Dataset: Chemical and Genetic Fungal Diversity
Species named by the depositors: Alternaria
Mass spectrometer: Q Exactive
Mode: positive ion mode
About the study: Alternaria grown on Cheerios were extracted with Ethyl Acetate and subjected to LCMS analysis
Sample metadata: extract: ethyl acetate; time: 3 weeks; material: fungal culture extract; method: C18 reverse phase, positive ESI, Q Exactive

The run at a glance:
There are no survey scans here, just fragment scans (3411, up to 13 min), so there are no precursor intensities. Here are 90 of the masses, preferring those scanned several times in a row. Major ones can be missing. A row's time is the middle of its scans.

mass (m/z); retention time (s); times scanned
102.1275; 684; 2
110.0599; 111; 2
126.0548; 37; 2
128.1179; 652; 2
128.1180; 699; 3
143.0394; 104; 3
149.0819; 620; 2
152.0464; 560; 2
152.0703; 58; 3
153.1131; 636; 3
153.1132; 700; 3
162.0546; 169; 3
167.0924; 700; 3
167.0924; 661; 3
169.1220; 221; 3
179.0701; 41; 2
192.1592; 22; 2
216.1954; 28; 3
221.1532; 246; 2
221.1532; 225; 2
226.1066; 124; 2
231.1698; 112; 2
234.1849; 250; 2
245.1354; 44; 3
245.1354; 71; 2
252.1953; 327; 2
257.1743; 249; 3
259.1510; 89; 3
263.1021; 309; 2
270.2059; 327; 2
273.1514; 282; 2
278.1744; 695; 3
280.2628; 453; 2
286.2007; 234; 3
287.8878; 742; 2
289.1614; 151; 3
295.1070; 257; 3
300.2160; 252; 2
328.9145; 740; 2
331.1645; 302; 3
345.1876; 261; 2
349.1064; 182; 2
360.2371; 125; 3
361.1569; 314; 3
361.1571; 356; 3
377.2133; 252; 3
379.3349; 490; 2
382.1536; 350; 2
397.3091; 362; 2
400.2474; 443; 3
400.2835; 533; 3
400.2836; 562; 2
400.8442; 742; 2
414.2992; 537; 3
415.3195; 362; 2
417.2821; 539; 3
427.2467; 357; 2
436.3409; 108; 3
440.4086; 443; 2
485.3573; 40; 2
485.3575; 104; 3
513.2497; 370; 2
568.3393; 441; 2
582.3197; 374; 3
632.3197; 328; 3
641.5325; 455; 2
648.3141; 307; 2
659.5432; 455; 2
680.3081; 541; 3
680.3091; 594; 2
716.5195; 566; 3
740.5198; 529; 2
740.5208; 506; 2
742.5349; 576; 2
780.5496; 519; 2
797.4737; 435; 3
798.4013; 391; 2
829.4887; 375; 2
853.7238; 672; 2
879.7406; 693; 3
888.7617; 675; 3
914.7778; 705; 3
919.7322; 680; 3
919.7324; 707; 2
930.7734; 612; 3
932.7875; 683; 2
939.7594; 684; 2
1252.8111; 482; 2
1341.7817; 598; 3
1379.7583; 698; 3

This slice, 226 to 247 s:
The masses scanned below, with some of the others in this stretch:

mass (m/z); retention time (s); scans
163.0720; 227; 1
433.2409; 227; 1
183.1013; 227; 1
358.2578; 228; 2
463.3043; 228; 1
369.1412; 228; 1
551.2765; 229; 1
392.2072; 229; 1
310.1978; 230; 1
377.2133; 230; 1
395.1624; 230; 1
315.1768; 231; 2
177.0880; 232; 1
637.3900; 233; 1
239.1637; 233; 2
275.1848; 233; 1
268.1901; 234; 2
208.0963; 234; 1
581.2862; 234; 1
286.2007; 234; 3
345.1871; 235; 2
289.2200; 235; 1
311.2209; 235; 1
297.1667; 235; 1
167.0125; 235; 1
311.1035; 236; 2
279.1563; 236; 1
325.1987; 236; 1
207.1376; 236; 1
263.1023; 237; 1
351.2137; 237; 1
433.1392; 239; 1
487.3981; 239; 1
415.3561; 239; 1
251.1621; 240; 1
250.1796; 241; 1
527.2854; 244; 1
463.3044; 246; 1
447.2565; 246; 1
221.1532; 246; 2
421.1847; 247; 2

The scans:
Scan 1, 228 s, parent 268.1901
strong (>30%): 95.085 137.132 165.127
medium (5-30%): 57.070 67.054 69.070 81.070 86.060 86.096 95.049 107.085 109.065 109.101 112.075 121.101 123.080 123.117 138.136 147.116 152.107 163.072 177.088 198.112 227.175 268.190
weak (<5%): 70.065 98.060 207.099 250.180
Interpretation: The ion is C15H26NO3+. Confidence 1.00.
Assigned peaks: 268.190 precursor; 250.180 C15H24NO2+ (H2O lost); 198.112 C10H16NO3+ (C5H10 lost); 165.127 C11H17O+; 152.107 C9H14NO+; 147.116 C11H15+; 137.132 C10H17+; 123.117 C9H15+; 123.080 C8H11O+; 121.101 C9H13+; 112.075 C6H10NO+; 109.101 C8H13+; 109.065 C7H9O+; 107.085 C8H11+; 98.060 C5H8NO+; 95.085 C7H11+; 95.049 C6H7O+; 86.096 C5H12N+; 86.060 C4H8NO+; 81.070 C6H9+; 70.065 C4H8N+; 69.070 C5H9+; 67.054 C5H7+; 57.070 C4H9+

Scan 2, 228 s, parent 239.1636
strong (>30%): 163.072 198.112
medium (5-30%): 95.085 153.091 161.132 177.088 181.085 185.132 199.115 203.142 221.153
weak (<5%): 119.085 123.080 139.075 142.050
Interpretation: Tentative composition C14H23O3+. Some main peaks are unassigned, so the spectrum may be mixed.

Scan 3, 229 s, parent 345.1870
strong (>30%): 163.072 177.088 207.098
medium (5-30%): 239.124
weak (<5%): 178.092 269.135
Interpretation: No confident formula. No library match.

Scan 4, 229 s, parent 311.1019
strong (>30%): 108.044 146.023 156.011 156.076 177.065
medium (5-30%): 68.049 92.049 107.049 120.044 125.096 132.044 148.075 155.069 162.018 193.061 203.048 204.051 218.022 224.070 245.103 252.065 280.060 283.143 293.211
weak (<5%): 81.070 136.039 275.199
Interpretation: [M+H]+ of C17H14N2O4; best candidate, uncertain: Cyclopenol, CN1C(=O)c2ccccc2N=C(O)C12OC2c1cccc(O)c1. Confidence 0.52. Class: Benzodiazepines.
Candidates for C17H14N2O4 [M+H]+, with the chance of each: Cyclopenol, CN1C(=O)c2ccccc2N=C(O)C12OC2c1cccc(O)c1 (52%); CN1C(=O)c2cc(O)ccc2NC(=O)C12OC2c1ccccc1 (15%); not listed (33%)
Assigned peaks: 280.060 C16H10NO4+ (CH5N lost); 252.065 C15H10NO3+ (C2H5NO lost); 224.070 C14H10NO2+ (C3H5NO2 lost); 193.061 C9H9N2O3+; 177.065 C9H9N2O2+; 148.075 C9H10NO+; 136.039 C7H6NO2+; 132.044 C8H6NO+; 120.044 C7H6NO+; 108.044 C6H6NO+; 107.049 C7H7O+; 92.049 C6H6N+; 81.070 C6H9+; 68.049 C4H6N+

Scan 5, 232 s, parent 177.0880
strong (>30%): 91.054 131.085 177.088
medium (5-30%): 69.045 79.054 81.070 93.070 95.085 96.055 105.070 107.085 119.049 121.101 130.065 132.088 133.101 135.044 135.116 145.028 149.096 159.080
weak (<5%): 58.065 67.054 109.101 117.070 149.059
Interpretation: Tentative composition C7H9N6+. This scan alone may not settle the call.

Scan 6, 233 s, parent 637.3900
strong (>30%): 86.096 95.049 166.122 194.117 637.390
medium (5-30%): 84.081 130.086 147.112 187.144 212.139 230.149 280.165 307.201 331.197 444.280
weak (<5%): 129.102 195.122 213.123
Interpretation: Tentative composition C31H53N6O8+. Confidence 0.57.
Assigned peaks: 637.390 precursor; 444.280 C20H38N5O6+; 331.197 C14H27N4O5+; 307.201 C17H27N2O3+; 280.165 C14H22N3O3+; 230.149 C10H20N3O3+; 213.123 C10H17N2O3+; 212.139 C10H18N3O2+; 194.117 C11H16NO2+; 187.144 C9H19N2O2+; 166.122 C10H16NO+; 147.112 C6H15N2O2+; 130.086 C6H12NO2+; 129.102 C6H13N2O+; 95.049 C6H7O+; 86.096 C5H12N+; 84.081 C5H10N+

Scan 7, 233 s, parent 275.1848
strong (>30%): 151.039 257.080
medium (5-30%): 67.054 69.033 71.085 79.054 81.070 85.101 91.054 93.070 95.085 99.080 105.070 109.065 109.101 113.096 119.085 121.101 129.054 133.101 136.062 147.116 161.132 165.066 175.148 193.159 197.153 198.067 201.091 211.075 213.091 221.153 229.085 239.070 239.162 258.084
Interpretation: The ion is C14H27O5+. This ion alone may not settle the call.

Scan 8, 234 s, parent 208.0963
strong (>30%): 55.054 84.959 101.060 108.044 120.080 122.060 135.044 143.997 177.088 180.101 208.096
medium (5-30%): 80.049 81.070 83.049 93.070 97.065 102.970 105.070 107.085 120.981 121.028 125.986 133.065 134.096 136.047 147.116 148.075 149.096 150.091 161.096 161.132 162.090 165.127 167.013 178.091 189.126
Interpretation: The ion is C11H14NO3+. Confidence 0.98.
Candidates for C11H15NO4 [M+H-H2O]+, with the chance of each: 5-[2-formyl-5-(hydroxymethyl)pyrrol-1-yl]pentanoic acid, O=Cc1ccc(CO)n1CCCCC(=O)O (in silico) (13%); not listed (87%)
Assigned peaks: 208.096 precursor; 180.101 C10H14NO2+ (CO lost); 162.090 C10H12NO+ (CH2O2 lost); 150.091 C9H12NO+ (C2H2O2 lost); 149.096 C10H13O+ (CHNO2 lost); 148.075 C9H10NO+ (C2H4O2 lost); 135.044 C8H7O2+ (C3H7NO lost); 134.096 C9H12N+ (C2H2O3 lost); 133.065 C9H9O+ (C2H5NO2 lost); 122.060 C7H8NO+ (C4H6O2 lost); 121.028 C7H5O2+ (C4H9NO lost); 120.080 C8H10N+ (C3H4O3 lost); 108.044 C6H6NO+; 107.085 C8H11+; 105.070 C8H9+; 101.060 C5H9O2+; 97.065 C6H9O+; 93.070 C7H9+; 83.049 C5H7O+; 81.070 C6H9+; 80.049 C5H6N+; 55.054 C4H7+

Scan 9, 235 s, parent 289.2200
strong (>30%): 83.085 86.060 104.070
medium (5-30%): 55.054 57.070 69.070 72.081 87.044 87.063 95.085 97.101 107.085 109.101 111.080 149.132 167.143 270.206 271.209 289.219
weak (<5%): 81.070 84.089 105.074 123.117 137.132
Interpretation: Small ions: 97.101 C7H13+, 87.044 C4H7O2+, 86.060 C4H8NO+, 83.085 C6H11+, 72.081 C4H10N+, 69.070 C5H9+, 57.070 C4H9+, 55.054 C4H7+. No confident formula. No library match.

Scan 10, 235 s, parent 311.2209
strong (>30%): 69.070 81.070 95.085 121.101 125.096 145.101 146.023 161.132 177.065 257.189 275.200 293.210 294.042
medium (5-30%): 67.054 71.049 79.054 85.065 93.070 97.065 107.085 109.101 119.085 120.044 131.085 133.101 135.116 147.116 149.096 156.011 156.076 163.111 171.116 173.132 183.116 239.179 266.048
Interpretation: The ion is C18H31O4+. Confidence 1.00. Class: Fatty Acyls.
Assigned peaks: 293.210 C18H29O3+ (H2O lost); 275.200 C18H27O2+ (2 H2O lost); 257.189 C18H25O+ (3 H2O lost); 239.179 C18H23+; 171.116 C13H15+; 163.111 C11H15O+; 161.132 C12H17+; 149.096 C10H13O+; 147.116 C11H15+; 145.101 C11H13+; 135.116 C10H15+; 133.101 C10H13+; 131.085 C10H11+; 125.096 C8H13O+; 121.101 C9H13+; 119.085 C9H11+; 109.101 C8H13+; 107.085 C8H11+; 97.065 C6H9O+; 95.085 C7H11+; 93.070 C7H9+; 85.065 C5H9O+; 81.070 C6H9+; 79.054 C6H7+; 71.049 C4H7O+; 69.070 C5H9+; 67.054 C5H7+

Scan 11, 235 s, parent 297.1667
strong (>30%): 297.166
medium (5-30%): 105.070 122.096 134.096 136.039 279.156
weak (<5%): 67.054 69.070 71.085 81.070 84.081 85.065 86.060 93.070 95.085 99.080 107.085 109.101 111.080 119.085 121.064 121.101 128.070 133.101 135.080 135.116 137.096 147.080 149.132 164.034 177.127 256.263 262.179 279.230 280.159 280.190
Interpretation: Losses from the precursor: H2O to 279.156. Small ions: 135.116 C10H15+, 134.096 C9H12N+, 133.101 C10H13+, 122.096 C8H12N+, 121.101 C9H13+, 119.085 C9H11+, 111.080 C7H11O+, 109.101 C8H13+, 107.085 C8H11+, 105.070 C8H9+, 99.080 C6H11O+, 95.085 C7H11+, 93.070 C7H9+, 86.060 C4H8NO+, 85.065 C5H9O+, 84.081 C5H10N+, 81.070 C6H9+, 71.085 C5H11+, 69.070 C5H9+, 67.054 C5H7+. No confident formula. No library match.

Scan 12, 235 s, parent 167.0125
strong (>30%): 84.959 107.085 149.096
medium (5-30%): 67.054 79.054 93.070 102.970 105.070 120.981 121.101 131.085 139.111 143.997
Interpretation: Probably not a sample metabolite as such: calcium adduct ion, CaC5H7N2O2+. This scan alone may not settle the call. Confidence 0.74.

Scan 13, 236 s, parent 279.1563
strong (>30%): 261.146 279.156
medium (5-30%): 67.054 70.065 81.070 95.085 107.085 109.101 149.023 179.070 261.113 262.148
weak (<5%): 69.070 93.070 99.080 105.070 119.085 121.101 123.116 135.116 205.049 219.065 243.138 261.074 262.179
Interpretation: Tentative composition C14H24NaO4+. Confidence 0.60.
Assigned peaks: 279.156 precursor; 261.146 C14H22NaO3+ (H2O lost); 135.116 C10H15+; 123.116 C9H15+; 121.101 C9H13+; 119.085 C9H11+; 109.101 C8H13+; 107.085 C8H11+; 105.070 C8H9+; 99.080 C6H11O+; 95.085 C7H11+; 93.070 C7H9+; 81.070 C6H9+; 69.070 C5H9+; 67.054 C5H7+

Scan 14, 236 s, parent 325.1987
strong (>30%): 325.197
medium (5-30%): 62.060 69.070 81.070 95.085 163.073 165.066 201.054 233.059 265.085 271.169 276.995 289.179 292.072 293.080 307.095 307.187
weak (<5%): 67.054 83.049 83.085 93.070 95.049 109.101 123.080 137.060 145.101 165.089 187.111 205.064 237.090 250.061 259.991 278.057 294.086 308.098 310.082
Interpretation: Losses from the precursor: 2 H2O to 289.179. Small ions: 145.101 C11H13+, 123.080 C8H11O+, 109.101 C8H13+, 95.085 C7H11+, 95.049 C6H7O+, 93.070 C7H9+, 83.085 C6H11+, 83.049 C5H7O+, 81.070 C6H9+, 69.070 C5H9+, 67.054 C5H7+, 62.060 C2H8NO+. No confident formula. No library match.

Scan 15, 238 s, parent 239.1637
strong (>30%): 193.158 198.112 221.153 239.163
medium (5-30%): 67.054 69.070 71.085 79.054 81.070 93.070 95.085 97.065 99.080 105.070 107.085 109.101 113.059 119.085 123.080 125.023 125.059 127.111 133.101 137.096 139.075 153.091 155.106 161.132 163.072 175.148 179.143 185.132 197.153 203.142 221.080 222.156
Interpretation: The ion is C14H23O3+. Confidence 1.00.
Candidates for C14H22O3 [M+H]+, with the chance of each: 3,4-Dimethyl-5-pentyl-2-furanpropanoic acid, CCCCCc1oc(CCC(=O)O)c(C)c1C (7%); not listed (93%)
Assigned peaks: 239.163 precursor; 221.153 C14H21O2+ (H2O lost); 203.142 C14H19O+ (2 H2O lost); 197.153 C12H21O2+ (C2H2O lost); 193.158 C13H21O+ (CH2O2 lost); 185.132 C14H17+ (3 H2O lost); 179.143 C12H19O+ (C2H4O2 lost); 175.148 C13H19+ (CH2O2 + H2O lost); 161.132 C12H17+ (C2H6O3 lost); 155.106 C9H15O2+ (C5H8O lost); 153.091 C9H13O2+ (C5H10O lost); 139.075 C8H11O2+; 137.096 C9H13O+; 133.101 C10H13+; 127.111 C8H15O+; 125.059 C7H9O2+; 125.023 C6H5O3+; 123.080 C8H11O+; 119.085 C9H11+; 113.059 C6H9O2+; 109.101 C8H13+; 107.085 C8H11+; 105.070 C8H9+; 99.080 C6H11O+; 97.065 C6H9O+; 95.085 C7H11+; 93.070 C7H9+; 81.070 C6H9+; 79.054 C6H7+; 71.085 C5H11+; 69.070 C5H9+; 67.054 C5H7+

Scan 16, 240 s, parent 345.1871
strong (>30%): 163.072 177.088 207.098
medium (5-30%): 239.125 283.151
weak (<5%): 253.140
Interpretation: Tentative composition C13H25N6O5+. This ion alone may not settle the call. Confidence 0.75.
Assigned peaks: 283.151 C11H19N6O3+ (C2H6O2 lost); 253.140 C10H17N6O2+ (C3H8O3 lost); 239.125 C9H15N6O2+; 177.088 C7H9N6+; 163.072 C6H7N6+

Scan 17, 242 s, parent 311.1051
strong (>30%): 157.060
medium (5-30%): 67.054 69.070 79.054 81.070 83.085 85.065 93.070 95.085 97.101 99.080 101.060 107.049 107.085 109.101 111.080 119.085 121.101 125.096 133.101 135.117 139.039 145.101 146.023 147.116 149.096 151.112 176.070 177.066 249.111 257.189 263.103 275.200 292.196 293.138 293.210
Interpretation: The ion is C14H19N2O4S+. This ion alone may not settle the call. Confidence 0.94.
Assigned peaks: 263.103 C13H15N2O4+ (CH4S lost); 249.111 C14H17O4+ (H2N2S lost); 177.066 C9H9N2O2+; 176.070 C10H10NO2+; 157.060 C6H9N2O3+; 151.112 C10H15O+; 149.096 C10H13O+; 147.116 C11H15+; 145.101 C11H13+; 139.039 C7H7O3+; 135.117 C10H15+; 133.101 C10H13+; 125.096 C8H13O+; 121.101 C9H13+; 119.085 C9H11+; 111.080 C7H11O+; 109.101 C8H13+; 107.085 C8H11+; 107.049 C7H7O+; 101.060 C5H9O2+; 99.080 C6H11O+; 97.101 C7H13+; 95.085 C7H11+; 93.070 C7H9+; 85.065 C5H9O+; 83.085 C6H11+; 81.070 C6H9+; 79.054 C6H7+; 69.070 C5H9+; 67.054 C5H7+

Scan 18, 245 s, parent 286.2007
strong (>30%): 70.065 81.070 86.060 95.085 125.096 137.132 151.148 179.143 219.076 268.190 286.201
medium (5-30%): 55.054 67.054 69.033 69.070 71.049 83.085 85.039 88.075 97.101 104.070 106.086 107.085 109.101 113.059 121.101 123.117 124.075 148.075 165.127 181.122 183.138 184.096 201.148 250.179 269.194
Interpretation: The ion is C15H28NO4+. Confidence 1.00.
Assigned peaks: 286.201 precursor; 268.190 C15H26NO3+ (H2O lost); 250.179 C15H24NO2+ (2 H2O lost); 201.148 C11H21O3+ (C4H7NO lost); 184.096 C9H14NO3+; 183.138 C11H19O2+; 181.122 C11H17O2+; 179.143 C12H19O+; 165.127 C11H17O+; 151.148 C11H19+; 148.075 C9H10NO+; 137.132 C10H17+; 125.096 C8H13O+; 124.075 C7H10NO+; 123.117 C9H15+; 121.101 C9H13+; 113.059 C6H9O2+; 109.101 C8H13+; 107.085 C8H11+; 106.086 C4H12NO2+; 104.070 C4H10NO2+; 97.101 C7H13+; 95.085 C7H11+; 88.075 C4H10NO+; 86.060 C4H8NO+; 83.085 C6H11+; 81.070 C6H9+; 71.049 C4H7O+; 70.065 C4H8N+; 69.070 C5H9+; 69.033 C4H5O+; 67.054 C5H7+; 55.054 C4H7+

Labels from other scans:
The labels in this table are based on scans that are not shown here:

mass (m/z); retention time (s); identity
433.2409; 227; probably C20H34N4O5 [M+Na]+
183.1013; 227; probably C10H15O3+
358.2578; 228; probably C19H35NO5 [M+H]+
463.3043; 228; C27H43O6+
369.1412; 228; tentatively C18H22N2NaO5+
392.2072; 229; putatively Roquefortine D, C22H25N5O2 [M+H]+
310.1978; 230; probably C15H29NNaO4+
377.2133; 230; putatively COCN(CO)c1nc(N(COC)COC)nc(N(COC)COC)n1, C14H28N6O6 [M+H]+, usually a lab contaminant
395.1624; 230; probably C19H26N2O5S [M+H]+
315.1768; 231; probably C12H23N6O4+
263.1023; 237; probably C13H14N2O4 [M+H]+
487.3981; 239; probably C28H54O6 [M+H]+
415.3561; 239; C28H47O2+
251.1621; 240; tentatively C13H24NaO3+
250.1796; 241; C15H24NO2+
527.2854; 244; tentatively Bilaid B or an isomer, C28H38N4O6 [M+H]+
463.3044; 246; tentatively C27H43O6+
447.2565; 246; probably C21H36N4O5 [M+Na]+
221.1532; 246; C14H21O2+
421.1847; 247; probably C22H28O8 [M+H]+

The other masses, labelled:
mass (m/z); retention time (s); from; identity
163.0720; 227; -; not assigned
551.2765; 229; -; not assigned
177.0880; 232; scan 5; tentatively C7H9N6+
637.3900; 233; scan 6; tentatively C31H53N6O8+
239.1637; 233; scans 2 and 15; tentatively C14H23O3+ (the spectrum may be mixed)
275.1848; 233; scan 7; probably C14H27O5+
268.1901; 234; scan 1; C15H26NO3+
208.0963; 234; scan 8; C11H14NO3+
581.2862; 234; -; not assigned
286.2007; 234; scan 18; C15H28NO4+
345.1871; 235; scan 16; tentatively C13H25N6O5+
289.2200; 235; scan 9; not assigned
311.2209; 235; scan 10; C18H31O4+
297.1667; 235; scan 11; not assigned
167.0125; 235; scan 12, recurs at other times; probably a calcium adduct ion (perhaps background, or a peak's tail)
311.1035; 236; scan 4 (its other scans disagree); tentatively Cyclopenol, C17H14N2O4 [M+H]+
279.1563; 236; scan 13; tentatively C14H24NaO4+
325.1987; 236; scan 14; not assigned
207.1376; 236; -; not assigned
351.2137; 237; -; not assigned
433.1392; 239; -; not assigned